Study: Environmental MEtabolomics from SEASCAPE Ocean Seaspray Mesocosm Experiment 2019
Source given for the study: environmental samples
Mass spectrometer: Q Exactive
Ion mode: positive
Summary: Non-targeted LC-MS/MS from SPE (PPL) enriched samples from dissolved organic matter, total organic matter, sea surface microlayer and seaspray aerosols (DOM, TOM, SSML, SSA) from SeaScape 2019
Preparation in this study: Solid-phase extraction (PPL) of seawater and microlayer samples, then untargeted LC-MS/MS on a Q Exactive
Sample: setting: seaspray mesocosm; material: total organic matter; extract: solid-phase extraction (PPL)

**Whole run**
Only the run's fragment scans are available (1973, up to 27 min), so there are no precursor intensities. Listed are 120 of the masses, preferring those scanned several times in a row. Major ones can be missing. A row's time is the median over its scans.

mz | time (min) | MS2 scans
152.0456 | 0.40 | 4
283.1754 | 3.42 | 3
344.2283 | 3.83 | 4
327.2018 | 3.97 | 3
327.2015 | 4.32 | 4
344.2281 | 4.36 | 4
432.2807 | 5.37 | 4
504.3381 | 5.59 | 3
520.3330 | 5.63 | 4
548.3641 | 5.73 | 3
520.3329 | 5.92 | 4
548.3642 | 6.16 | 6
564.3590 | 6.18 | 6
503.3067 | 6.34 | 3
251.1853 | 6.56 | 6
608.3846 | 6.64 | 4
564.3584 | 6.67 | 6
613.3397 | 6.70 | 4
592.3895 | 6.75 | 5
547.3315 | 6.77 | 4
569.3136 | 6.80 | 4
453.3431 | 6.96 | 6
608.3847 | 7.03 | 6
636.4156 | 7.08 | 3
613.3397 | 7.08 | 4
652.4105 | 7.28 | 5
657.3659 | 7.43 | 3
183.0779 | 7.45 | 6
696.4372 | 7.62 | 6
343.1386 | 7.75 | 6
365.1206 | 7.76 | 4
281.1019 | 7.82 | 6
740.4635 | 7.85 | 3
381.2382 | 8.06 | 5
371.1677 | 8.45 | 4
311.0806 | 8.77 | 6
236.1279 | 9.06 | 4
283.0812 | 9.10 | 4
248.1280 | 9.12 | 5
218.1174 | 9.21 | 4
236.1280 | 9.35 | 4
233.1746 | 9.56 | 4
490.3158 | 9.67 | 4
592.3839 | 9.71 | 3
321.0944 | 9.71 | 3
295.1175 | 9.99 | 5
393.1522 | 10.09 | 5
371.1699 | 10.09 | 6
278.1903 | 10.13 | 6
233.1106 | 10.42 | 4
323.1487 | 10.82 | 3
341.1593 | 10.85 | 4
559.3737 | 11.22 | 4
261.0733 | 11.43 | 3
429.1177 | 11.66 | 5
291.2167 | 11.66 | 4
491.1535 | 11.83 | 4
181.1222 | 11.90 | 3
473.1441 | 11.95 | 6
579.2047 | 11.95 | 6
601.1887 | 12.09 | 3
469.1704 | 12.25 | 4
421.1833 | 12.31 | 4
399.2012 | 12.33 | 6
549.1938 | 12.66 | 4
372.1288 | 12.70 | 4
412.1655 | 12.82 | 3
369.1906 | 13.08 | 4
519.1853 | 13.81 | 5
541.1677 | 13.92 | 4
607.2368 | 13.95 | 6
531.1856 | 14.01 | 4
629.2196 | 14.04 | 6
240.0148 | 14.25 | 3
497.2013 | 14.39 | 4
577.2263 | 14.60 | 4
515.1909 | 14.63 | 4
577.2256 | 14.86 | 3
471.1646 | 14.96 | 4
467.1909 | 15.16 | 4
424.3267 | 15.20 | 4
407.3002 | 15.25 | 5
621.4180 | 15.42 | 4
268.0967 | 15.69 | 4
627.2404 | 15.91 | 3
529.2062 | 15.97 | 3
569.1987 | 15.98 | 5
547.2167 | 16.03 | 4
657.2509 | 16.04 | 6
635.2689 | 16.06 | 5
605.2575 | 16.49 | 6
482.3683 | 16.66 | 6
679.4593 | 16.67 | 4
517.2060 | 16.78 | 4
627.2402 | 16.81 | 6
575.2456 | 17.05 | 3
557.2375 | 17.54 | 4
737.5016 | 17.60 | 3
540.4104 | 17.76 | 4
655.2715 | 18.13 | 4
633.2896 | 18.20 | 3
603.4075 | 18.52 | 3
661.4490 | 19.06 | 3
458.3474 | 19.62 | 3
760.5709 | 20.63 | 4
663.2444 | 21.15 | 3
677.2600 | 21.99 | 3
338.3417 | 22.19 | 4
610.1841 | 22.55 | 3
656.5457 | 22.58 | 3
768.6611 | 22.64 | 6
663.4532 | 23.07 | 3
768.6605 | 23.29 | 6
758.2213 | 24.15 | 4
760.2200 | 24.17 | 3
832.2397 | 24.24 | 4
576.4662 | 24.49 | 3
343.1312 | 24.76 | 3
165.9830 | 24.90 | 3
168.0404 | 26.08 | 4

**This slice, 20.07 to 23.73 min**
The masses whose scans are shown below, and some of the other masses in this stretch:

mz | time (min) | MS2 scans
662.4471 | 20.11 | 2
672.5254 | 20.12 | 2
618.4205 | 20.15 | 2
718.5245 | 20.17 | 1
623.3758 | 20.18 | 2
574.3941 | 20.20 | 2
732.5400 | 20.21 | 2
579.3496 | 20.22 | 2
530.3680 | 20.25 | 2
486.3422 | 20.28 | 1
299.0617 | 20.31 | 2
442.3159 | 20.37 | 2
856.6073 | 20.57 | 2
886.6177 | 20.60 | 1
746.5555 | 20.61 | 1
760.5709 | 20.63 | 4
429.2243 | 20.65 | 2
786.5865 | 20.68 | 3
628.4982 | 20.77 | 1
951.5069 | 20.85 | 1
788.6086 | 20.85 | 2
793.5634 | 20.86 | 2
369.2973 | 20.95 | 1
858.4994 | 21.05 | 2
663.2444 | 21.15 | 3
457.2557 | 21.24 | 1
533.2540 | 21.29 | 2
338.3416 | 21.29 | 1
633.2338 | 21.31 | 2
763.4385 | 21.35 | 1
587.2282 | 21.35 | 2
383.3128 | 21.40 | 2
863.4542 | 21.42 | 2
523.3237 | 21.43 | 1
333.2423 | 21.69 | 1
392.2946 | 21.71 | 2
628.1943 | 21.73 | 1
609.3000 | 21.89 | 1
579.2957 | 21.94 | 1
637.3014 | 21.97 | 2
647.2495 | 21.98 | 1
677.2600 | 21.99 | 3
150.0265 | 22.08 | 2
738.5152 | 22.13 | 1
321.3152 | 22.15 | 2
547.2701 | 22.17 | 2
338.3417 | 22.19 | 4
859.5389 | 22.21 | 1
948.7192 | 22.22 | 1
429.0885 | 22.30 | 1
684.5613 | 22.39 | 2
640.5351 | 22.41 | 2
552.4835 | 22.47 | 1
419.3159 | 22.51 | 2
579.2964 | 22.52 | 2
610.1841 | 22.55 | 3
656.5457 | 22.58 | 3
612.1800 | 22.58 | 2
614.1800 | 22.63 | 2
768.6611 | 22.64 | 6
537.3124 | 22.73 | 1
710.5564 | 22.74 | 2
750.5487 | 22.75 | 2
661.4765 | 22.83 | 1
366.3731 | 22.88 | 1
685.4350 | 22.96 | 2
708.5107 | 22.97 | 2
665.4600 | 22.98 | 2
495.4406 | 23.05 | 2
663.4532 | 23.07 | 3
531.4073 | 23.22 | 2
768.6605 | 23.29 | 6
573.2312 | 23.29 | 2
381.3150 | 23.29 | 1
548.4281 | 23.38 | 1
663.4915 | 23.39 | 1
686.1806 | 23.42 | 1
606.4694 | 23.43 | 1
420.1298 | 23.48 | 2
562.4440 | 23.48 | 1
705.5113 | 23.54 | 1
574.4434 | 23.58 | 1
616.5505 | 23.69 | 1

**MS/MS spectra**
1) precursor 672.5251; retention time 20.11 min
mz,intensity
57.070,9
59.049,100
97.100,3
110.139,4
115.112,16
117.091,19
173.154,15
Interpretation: Ion C34H74NO11+, likely [M+NH4]+ of C34H70O11; structure open. Estimated probability 0.97. Class: Organooxygen compounds.
Peaks: 57.070 C4H9+; 59.049 C3H7O+; 115.112 C7H15O+; 117.091 C6H13O2+; 173.154 C10H21O2+
Ranked candidates for C34H70O11 [M+NH4]+: CCCCOC(C)COC(C)COC(C)COC(C)COC(C)COC(C)COC(C)COC(C)COC(C)COC(C)CO, p=20%; CCCCOCC(C)OCC(C)OCC(C)OCC(C)OCC(C)OCC(C)OCC(C)OCC(C)OCC(C)OCC(C)O (in silico), p=18%; not listed, p=62%

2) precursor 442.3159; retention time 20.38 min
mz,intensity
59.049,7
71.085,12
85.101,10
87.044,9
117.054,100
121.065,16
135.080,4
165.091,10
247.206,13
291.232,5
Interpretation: Ion C24H44NO6+, likely [M+NH4]+ of C24H40O6; structure open. Estimated probability 0.98. Class: Phenol ethers.
Peaks: 59.049 C3H7O+; 71.085 C5H11+; 85.101 C6H13+; 87.044 C4H7O2+; 117.054 C5H9O3+; 121.065 C8H9O+; 135.080 C9H11O+; 165.091 C10H13O2+; 247.206 C17H27O+; 291.232 C19H31O2+
Ranked candidates for C24H40O6 [M+NH4]+: CCCCCCCCCc1ccc(OCCOCCOCCOCC(=O)OC)cc1, p=43%; CCCCCCC(C)(C)c1ccc(OCCOCCOCCOCC(=O)OC)cc1 (in silico), p=4%; not listed, p=53%

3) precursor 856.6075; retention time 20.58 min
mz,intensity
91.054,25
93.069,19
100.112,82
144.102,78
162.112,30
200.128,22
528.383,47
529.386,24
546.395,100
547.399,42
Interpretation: DGTS or DGTA betaine lipid; DGTS 44:12; C54H81NO7; [M+H]+.
Peaks: 91.054 C7H7+; 93.069 C7H9+; 100.112 C6H14N+; 144.102 C7H14NO2+; 162.112 C7H16NO3+; 200.128 C10H18NO3+; 528.383 C36H50NO2+; 546.395 C36H52NO3+

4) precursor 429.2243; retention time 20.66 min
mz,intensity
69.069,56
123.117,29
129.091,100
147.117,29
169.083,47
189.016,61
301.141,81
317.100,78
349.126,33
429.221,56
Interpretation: Ion C23H34NaO6+, likely [M+Na]+ of C23H34O6; structure open. Estimated probability 0.94.
Peaks: 69.069 C5H9+; 123.117 C9H15+; 129.091 C7H13O2+; 147.117 C11H15+; 169.083 C7H14NaO3+; 189.016 C8H6NaO4+; 301.141 C16H22NaO4+; 317.100 C15H18NaO6+; 429.221 C23H34NaO6+ (precursor)

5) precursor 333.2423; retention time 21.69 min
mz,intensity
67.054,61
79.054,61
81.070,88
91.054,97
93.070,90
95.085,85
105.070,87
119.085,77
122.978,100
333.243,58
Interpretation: Ion formula C21H33O3+; adduct and structure open. Estimated probability 1.00.
Peaks: 67.054 C5H7+; 79.054 C6H7+; 81.070 C6H9+; 91.054 C7H7+; 93.070 C7H9+; 95.085 C7H11+; 105.070 C8H9+; 119.085 C9H11+; 333.243 C21H33O3+ (precursor)

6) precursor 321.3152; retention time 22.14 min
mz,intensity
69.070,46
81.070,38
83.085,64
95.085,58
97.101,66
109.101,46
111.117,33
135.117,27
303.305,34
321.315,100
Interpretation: Ion formula C22H41O+; adduct and structure open. Estimated probability 1.00. Class: Fatty Acyls.
Peaks: 69.070 C5H9+; 81.070 C6H9+; 83.085 C6H11+; 95.085 C7H11+; 97.101 C7H13+; 109.101 C8H13+; 111.117 C8H15+; 135.117 C10H15+; 303.305 C22H39+ loss of H2O; 321.315 C22H41O+ (precursor)

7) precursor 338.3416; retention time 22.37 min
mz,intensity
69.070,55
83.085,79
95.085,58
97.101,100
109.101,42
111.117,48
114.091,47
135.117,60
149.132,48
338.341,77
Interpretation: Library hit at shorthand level: FA 22:1 amide | C22H43NO | [M+H]+. (fatty acid amide).
Peaks: 69.070 C5H9+; 83.085 C6H11+; 95.085 C7H11+; 97.101 C7H13+; 109.101 C8H13+; 111.117 C8H15+; 114.091 C6H12NO+; 135.117 C10H15+; 149.132 C11H17+; 338.341 C22H44NO+ (precursor)

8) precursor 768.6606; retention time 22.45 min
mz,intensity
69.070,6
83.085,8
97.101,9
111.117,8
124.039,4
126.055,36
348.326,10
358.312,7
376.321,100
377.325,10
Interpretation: Best ion formula, uncertain: C48H86N3O4+. Estimated probability 0.57.
Peaks: 69.070 C5H9+; 83.085 C6H11+; 97.101 C7H13+; 111.117 C8H15+; 126.055 C6H8NO2+; 348.326 C23H42NO+; 376.321 C24H42NO2+

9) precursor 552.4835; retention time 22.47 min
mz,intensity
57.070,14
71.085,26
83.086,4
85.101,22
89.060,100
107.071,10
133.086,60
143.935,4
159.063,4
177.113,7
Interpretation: [M+NH4]+ of C30H62O7; a weak lead is CCCCCCCCCCCCCCCCCCOCCOCCOCCOCCOCCOCCO or something close to it. Estimated probability 0.65. Class: Organooxygen compounds.
Peaks: 57.070 C4H9+; 71.085 C5H11+; 83.086 C6H11+; 85.101 C6H13+; 107.071 C4H11O3+

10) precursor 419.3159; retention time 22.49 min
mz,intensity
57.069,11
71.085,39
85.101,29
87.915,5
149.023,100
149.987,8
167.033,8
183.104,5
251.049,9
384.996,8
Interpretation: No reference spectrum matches. Tentative formulas, best first: C26H43O4+ 0.86. Top candidate: [M+H]+ of C26H42O4. If C26H43O4+: assigned ions: 167.033 C8H7O4+, 149.023 C8H5O3+, 85.101 C6H13+, 71.085 C5H11+, 57.069 C4H9+.

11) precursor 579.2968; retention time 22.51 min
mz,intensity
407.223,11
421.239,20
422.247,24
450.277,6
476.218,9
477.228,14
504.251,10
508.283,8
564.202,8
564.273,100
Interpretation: Ion C35H39N4O4+, likely [M+H]+ of C35H38N4O4; structure open. Estimated probability 0.94. Class: Tetrapyrroles and derivatives.
Peaks: 477.228 C30H29N4O2+; 564.273 C34H36N4O4+•
Ranked candidates for C35H38N4O4 [M+H]+: CCC1=C(C)C2=NC1=CC1=C(C)C3=C(O)CC(=C4NC(=C(C)C5=NC(=C2)C(C(C)=O)=C5C)C(C)C4CCC(=O)OC)C3=N1, p=13%; CCC(O)=C1C2=NC(=C1C)C=C1NC(=C3CC(=O)C4=C(C)C(=CC5=NC(=C2)C(C)=C5CC)N=C34)C(CCC(=O)OC)C1C, p=6%; not listed, p=81%

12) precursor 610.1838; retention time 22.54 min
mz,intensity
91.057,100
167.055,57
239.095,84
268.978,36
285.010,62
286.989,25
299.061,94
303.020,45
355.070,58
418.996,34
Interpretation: Likely siloxane background ion. Estimated probability 0.95.

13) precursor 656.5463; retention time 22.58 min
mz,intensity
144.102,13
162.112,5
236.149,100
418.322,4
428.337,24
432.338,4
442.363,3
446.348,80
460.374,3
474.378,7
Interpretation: Level 3: DGTS 28:0 | C38H73NO7 | [M+H]+.
Peaks: 144.102 C7H14NO2+; 162.112 C7H16NO3+; 236.149 C10H22NO5+; 428.337 C24H46NO5+; 446.348 C24H48NO6+; 474.378 C26H52NO6+

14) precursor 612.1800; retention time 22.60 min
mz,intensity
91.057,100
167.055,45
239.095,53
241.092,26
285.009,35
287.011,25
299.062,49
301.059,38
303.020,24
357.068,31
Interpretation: Likely siloxane background ion. This scan alone may not settle the call. Estimated probability 0.93.

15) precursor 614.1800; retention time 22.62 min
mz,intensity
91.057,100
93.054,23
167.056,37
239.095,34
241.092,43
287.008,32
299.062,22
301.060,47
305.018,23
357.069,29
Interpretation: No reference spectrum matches. Formula: undetermined. Small ions: 167.056 C6H7N4O2+, 93.054 C3H9O3+.

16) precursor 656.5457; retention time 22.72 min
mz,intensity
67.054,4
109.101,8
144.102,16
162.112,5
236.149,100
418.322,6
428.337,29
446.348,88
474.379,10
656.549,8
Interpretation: Fragments are those of a DGTS or DGTA betaine lipid. Mass fits DGTS 28:0, C38H73NO7, as [M+H]+.
Peaks: 109.101 C8H13+; 144.102 C7H14NO2+; 162.112 C7H16NO3+; 236.149 C10H22NO5+; 428.337 C24H46NO5+; 446.348 C24H48NO6+; 474.379 C26H52NO6+; 656.549 C38H74NO7+ (precursor)

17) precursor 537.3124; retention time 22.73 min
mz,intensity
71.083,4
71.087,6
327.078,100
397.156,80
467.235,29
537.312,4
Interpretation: Ion C33H46O4P+, likely [M+H]+ of C33H45O4P; structure open. Estimated probability 0.77.
Peaks: 327.078 C18H16O4P+; 397.156 C23H26O4P+; 467.235 C28H36O4P+ loss of C5H10; 537.312 C33H46O4P+ (precursor)
Ranked candidates for C33H45O4P [M+H]+: tris[4-(2-methylbutan-2-yl)phenyl] phosphate, CCC(C)(C)c1ccc(OP(=O)(Oc2ccc(C(C)(C)CC)cc2)Oc2ccc(C(C)(C)CC)cc2)cc1, p=49%; tris[2-(2-methylbutan-2-yl)phenyl] phosphate, CCC(C)(C)c1ccccc1OP(=O)(Oc1ccccc1C(C)(C)CC)Oc1ccccc1C(C)(C)CC, p=5%; not listed, p=46%

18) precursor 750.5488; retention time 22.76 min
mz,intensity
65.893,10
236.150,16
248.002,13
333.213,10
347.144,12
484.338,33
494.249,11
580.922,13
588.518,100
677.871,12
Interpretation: Tentatively the lipid HexCer 35:2;O3 (C41H77NO9, [M+Na]+). This scan alone may not settle the call. Estimated probability 0.55.
Peaks: 248.002 C5H7NNaO9+; 588.518 C34H70NO6+

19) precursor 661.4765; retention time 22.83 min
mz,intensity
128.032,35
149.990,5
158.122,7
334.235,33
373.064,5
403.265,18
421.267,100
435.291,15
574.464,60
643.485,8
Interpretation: [M+Na]+ of C36H66N2O7; a weak lead is CC(C)CCCCCCCC=CCCC(=O)OC(CCCCCCCCCCC(C)C)CC(=O)NCC(=O)NC(CO)C(=O)O or something close to it. Estimated probability 0.53. Class: Carboxylic acids and derivatives.
Peaks: 128.032 C3H7NNaO3+; 334.235 C18H33NNaO3+; 421.267 C21H38N2NaO5+

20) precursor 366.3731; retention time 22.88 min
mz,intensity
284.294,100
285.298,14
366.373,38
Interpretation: [M+H]+ of C24H47NO; a weak lead is N-cyclohexyloctadecanamide, CCCCCCCCCCCCCCCCCC(=O)NC1CCCCC1 or something close to it. Estimated probability 0.66.
Peaks: 284.294 C18H38NO+ loss of C6H10; 366.373 C24H48NO+ (precursor)

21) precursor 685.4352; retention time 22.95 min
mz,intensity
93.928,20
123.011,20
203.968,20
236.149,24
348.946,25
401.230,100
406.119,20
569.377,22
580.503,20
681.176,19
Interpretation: Ion formula C42H63NaO4P+; adduct and structure open. This ion alone may not settle the call.

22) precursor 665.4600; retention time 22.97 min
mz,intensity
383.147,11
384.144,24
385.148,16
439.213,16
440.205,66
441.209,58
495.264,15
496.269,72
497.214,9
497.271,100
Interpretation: Ion formula C42H64O4P+; adduct and structure open. What was isolated is the M+2 isotope of that ion.

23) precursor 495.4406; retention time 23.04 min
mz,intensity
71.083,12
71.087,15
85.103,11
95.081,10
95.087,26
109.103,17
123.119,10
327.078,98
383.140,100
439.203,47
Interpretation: Ion formula C31H59O4+; adduct and structure open. This scan alone may not settle the call. Some main peaks are unassigned, so the spectrum may be mixed.

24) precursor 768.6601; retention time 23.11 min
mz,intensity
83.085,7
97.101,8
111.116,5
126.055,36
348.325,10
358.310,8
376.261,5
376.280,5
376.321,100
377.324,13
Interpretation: Best ion formula, uncertain: C48H86N3O4+. Estimated probability 0.57.
Peaks: 83.085 C6H11+; 97.101 C7H13+; 111.116 C8H15+; 126.055 C6H8NO2+; 348.325 C23H42NO+; 358.310 C24H40NO+; 376.321 C24H42NO2+

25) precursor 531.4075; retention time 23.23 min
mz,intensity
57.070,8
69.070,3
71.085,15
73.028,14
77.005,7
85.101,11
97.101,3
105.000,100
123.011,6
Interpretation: Likely CCCCCCCCCCCCOC(=O)CCSCCC(=O)OCCCCCCC(O)CCCCC or a close isomer (C30H58O5S, [M+H]+). Estimated probability 0.87. Class: Carboxylic acids and derivatives.
Peaks: 57.070 C4H9+; 71.085 C5H11+; 73.028 C3H5O2+; 77.005 C2H5OS+; 85.101 C6H13+; 105.000 C3H5O2S+; 123.011 C3H7O3S+

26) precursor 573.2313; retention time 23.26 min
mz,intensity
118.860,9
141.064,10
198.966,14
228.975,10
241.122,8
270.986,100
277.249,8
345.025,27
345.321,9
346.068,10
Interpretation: Best ion formula, uncertain: C28H38NaO11+. This scan alone may not settle the call. Estimated probability 0.70.
Peaks: 241.122 C16H17O2+

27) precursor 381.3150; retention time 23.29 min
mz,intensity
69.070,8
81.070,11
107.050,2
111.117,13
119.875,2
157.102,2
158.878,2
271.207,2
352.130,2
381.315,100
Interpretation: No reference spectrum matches. Tentative formulas, best first: C27H41O+ 0.85. If C27H41O+: fragments: 157.102 C12H13+, 111.117 C8H15+, 107.050 C7H7O+, 81.070 C6H9+, 69.070 C5H9+.

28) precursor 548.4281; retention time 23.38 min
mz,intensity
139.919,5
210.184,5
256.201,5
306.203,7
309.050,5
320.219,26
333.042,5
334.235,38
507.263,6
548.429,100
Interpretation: Ion C31H59NNaO5+, likely [M+Na]+ of C31H59NO5; structure open. This scan alone may not settle the call. Estimated probability 0.80.
Peaks: 210.184 C13H24NO+; 306.203 C16H29NNaO3+; 320.219 C17H31NNaO3+; 334.235 C18H33NNaO3+; 548.429 C31H59NNaO5+ (precursor)
Ranked candidates for C31H59NO5 [M+Na]+: 2-(8-tridecanoyloxyhexadecanoylamino)acetic acid, CCCCCCCCCCCCC(=O)OC(CCCCCCCC)CCCCCCC(=O)NCC(=O)O, p=6%; 2-(8-tetradecanoyloxypentadecanoylamino)acetic acid, CCCCCCCCCCCCCC(=O)OC(CCCCCCC)CCCCCCC(=O)NCC(=O)O, p=3%; CCCCCCCCCCCCCC(CC(=O)NCC(=O)O)OC(=O)CCCCCCCCCCCC (in silico), p=3%; not listed, p=88%

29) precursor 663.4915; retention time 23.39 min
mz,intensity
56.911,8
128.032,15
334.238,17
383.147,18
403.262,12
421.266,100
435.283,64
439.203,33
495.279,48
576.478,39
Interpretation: [M+Na]+ of C36H68N2O7; a weak lead is Topostin D (D640), CCCCCCCCCCCCCC(CC(=O)NCC(=O)NC(CO)C(=O)O)OC(=O)CCCCCCCCCCCC(C)C or something close to it. Estimated probability 0.52. Class: Carboxylic acids and derivatives. This scan alone may not settle the call.
Peaks: 128.032 C3H7NNaO3+; 334.238 C20H32NO3+; 421.266 C21H38N2NaO5+; 435.283 C22H40N2NaO5+

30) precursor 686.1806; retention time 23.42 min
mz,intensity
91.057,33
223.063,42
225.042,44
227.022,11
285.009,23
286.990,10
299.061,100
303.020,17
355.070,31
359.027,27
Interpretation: Likely siloxane background ion. Estimated probability 0.95.

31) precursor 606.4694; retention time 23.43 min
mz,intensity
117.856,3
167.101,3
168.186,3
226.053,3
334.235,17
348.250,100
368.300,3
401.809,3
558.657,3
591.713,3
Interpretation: Best ion formula, uncertain: C34H65NNaO6+. This ion alone may not settle the call. Estimated probability 0.84.
Peaks: 334.235 C18H33NNaO3+; 348.250 C19H35NNaO3+

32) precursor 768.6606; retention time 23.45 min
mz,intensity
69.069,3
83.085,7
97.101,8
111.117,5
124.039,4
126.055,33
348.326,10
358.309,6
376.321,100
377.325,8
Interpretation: Best ion formula, uncertain: C48H86N3O4+. Estimated probability 0.57.
Peaks: 83.085 C6H11+; 97.101 C7H13+; 111.117 C8H15+; 124.039 C6H6NO2+; 126.055 C6H8NO2+; 348.326 C23H42NO+; 358.309 C24H40NO+; 376.321 C24H42NO2+

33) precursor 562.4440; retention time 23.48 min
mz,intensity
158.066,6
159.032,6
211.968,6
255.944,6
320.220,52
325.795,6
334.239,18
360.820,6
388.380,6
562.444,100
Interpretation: Ion formula C32H61NNaO5+; adduct and structure open. This scan alone may not settle the call.

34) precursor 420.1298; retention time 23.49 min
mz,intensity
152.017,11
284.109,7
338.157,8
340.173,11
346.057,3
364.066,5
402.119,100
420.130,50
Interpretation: Ion C21H26NO4S2+, likely [M+H]+ of C21H25NO4S2; structure open. Estimated probability 0.77.
Peaks: 152.017 C7H6NOS+; 338.157 C21H24NOS+ loss of H2O3S; 340.173 C21H26NOS+ loss of SO3; 402.119 C21H24NO3S2+ loss of H2O; 420.130 C21H26NO4S2+ (precursor)

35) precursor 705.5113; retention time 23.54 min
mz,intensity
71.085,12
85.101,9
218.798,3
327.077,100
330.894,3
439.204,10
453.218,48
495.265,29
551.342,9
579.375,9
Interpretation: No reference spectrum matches. Formula: undetermined. Small ions: 85.101 C6H13+, 71.085 C5H11+.

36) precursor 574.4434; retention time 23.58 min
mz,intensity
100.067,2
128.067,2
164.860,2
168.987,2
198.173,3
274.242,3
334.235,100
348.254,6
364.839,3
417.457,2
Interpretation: Best ion formula, uncertain: C33H61NNaO5+. This scan alone may not settle the call. Estimated probability 0.79.
Peaks: 334.235 C18H33NNaO3+; 348.254 C21H34NO3+

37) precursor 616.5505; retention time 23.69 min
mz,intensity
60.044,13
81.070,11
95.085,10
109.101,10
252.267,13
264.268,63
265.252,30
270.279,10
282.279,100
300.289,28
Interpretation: Tentatively the lipid Cer 36:0;O5 (C36H73NO6, [M+H]+). Estimated probability 0.86.
Peaks: 60.044 C2H6NO+; 81.070 C6H9+; 95.085 C7H11+; 109.101 C8H13+; 264.268 C18H34N+; 265.252 C18H33O+; 270.279 C17H36NO+; 282.279 C18H36NO+; 300.289 C18H38NO2+

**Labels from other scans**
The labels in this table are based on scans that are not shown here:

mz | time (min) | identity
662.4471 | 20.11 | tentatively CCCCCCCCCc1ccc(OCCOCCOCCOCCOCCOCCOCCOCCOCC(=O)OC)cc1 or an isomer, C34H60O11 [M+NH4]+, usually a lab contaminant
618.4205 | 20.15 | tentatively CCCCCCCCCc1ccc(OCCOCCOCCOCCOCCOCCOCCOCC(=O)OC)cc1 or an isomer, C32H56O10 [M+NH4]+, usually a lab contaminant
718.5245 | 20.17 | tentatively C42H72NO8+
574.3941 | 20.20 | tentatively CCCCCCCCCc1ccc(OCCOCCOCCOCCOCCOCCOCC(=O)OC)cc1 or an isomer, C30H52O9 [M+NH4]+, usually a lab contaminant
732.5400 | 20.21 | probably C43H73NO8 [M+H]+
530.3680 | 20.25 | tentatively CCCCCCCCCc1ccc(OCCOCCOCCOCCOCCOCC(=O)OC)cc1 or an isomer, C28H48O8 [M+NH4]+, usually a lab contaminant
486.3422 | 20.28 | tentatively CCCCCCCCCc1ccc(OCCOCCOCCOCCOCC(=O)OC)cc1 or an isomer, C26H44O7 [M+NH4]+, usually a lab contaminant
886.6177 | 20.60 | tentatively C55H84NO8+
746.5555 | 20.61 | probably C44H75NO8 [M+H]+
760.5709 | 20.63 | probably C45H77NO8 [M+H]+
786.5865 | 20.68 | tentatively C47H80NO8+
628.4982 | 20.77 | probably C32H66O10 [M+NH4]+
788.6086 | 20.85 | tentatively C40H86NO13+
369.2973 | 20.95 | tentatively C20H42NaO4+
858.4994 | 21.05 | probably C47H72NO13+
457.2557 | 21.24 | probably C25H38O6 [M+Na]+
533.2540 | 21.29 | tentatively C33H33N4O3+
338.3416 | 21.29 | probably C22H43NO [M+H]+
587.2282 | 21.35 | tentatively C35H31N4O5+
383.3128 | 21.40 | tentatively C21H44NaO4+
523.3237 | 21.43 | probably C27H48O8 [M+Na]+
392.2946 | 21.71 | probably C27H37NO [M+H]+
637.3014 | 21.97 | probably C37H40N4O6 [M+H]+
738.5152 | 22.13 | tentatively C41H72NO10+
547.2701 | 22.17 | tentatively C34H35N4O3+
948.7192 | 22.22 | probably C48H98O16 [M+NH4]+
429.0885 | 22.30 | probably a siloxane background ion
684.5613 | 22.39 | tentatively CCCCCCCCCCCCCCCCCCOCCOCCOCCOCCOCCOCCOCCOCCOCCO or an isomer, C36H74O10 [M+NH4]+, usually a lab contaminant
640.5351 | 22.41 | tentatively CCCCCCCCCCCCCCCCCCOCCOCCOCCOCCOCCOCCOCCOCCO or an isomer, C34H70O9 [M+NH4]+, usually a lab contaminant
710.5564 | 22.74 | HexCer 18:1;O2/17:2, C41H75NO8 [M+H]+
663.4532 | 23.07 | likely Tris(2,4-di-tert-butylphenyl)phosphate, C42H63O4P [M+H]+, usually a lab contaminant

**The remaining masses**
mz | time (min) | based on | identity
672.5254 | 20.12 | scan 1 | probably C34H70O11 [M+NH4]+
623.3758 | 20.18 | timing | probably [M+Na]+ of the molecule that gives 618.4205 (C32H56O10), usually a lab contaminant
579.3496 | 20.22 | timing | probably [M+Na]+ of the molecule that gives 574.3941 (C30H52O9), usually a lab contaminant
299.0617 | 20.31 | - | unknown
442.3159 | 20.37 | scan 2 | probably C24H40O6 [M+NH4]+, in a PEG-type series, so probably a contaminant
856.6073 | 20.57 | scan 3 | DGTS 44:12, C54H81NO7 [M+H]+
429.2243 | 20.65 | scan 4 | probably C23H34O6 [M+Na]+
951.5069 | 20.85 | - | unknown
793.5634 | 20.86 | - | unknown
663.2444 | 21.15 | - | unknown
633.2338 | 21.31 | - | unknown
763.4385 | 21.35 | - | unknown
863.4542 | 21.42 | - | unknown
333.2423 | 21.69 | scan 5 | C21H33O3+
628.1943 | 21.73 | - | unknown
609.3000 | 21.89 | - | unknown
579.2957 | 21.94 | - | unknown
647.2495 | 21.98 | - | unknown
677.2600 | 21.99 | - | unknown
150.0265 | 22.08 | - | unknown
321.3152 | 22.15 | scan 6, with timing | probably [M+H-NH3]+ of the molecule that gives 338.3417 (putatively FA 22:1 amide), usually a lab contaminant
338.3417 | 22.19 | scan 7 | putatively FA 22:1 amide, C22H43NO [M+H]+, usually a lab contaminant
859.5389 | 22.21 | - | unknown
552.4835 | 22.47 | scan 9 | tentatively CCCCCCCCCCCCCCCCCCOCCOCCOCCOCCOCCOCCO or an isomer, C30H62O7 [M+NH4]+, usually a lab contaminant
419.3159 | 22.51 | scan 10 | unknown
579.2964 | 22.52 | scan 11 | probably C35H38N4O4 [M+H]+
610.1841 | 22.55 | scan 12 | probably a siloxane background ion
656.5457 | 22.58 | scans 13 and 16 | DGTS 28:0, C38H73NO7 [M+H]+
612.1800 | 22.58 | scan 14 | probably a siloxane background ion
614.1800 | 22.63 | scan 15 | unknown
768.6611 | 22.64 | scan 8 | tentatively C48H86N3O4+
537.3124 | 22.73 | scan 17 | probably C33H45O4P [M+H]+
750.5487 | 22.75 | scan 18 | tentatively HexCer 35:2;O3, C41H77NO9 [M+Na]+
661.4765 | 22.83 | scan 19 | tentatively CC(C)CCCCCCCC=CCCC(=O)OC(CCCCCCCCCCC(C)C)CC(=O)NCC(=O)NC(CO)C(=O)O or an isomer, C36H66N2O7 [M+Na]+
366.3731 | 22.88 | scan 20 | tentatively N-cyclohexyloctadecanamide or an isomer, C24H47NO [M+H]+, usually a lab contaminant
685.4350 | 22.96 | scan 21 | probably C42H63NaO4P+
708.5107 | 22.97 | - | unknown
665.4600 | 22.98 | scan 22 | perhaps an isotope peak of C42H64O4P+
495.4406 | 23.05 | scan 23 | probably C31H59O4+ (the spectrum may be mixed)
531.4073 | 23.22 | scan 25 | likely CCCCCCCCCCCCOC(=O)CCSCCC(=O)OCCCCCCC(O)CCCCC or an isomer, C30H58O5S [M+H]+, usually a lab contaminant
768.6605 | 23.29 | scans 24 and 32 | tentatively C48H86N3O4+
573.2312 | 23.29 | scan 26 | tentatively C28H38NaO11+
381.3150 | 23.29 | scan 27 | unknown
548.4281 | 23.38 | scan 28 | probably C31H59NO5 [M+Na]+
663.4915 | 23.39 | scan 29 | tentatively Topostin D (D640) or an isomer, C36H68N2O7 [M+Na]+
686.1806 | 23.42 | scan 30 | probably a siloxane background ion
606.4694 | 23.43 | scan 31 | tentatively C34H65NNaO6+
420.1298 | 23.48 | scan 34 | probably C21H25NO4S2 [M+H]+
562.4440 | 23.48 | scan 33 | probably C32H61NNaO5+
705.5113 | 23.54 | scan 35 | unknown
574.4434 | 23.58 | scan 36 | tentatively C33H61NNaO5+
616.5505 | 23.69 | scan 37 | tentatively Cer 36:0;O5, C36H73NO6 [M+H]+

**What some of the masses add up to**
- At 20.15 min, 2 masses probably come from one molecule, tentatively CCCCCCCCCc1ccc(OCCOCCOCCOCCOCCOCCOCCOCC(=O)OC)cc1 or an isomer (C32H56O10), usually a lab contaminant: 618.4205 [M+NH4]+ and 623.3758 [M+Na]+.
- At 20.20 min, 2 masses probably come from one molecule, tentatively CCCCCCCCCc1ccc(OCCOCCOCCOCCOCCOCCOCC(=O)OC)cc1 or an isomer (C30H52O9), usually a lab contaminant: 574.3941 [M+NH4]+ and 579.3496 [M+Na]+.
- At 22.19 min, 2 masses probably come from one molecule, putatively FA 22:1 amide (C22H43NO), usually a lab contaminant: 338.3417 [M+H]+ and 321.3152 [M+H-NH3]+.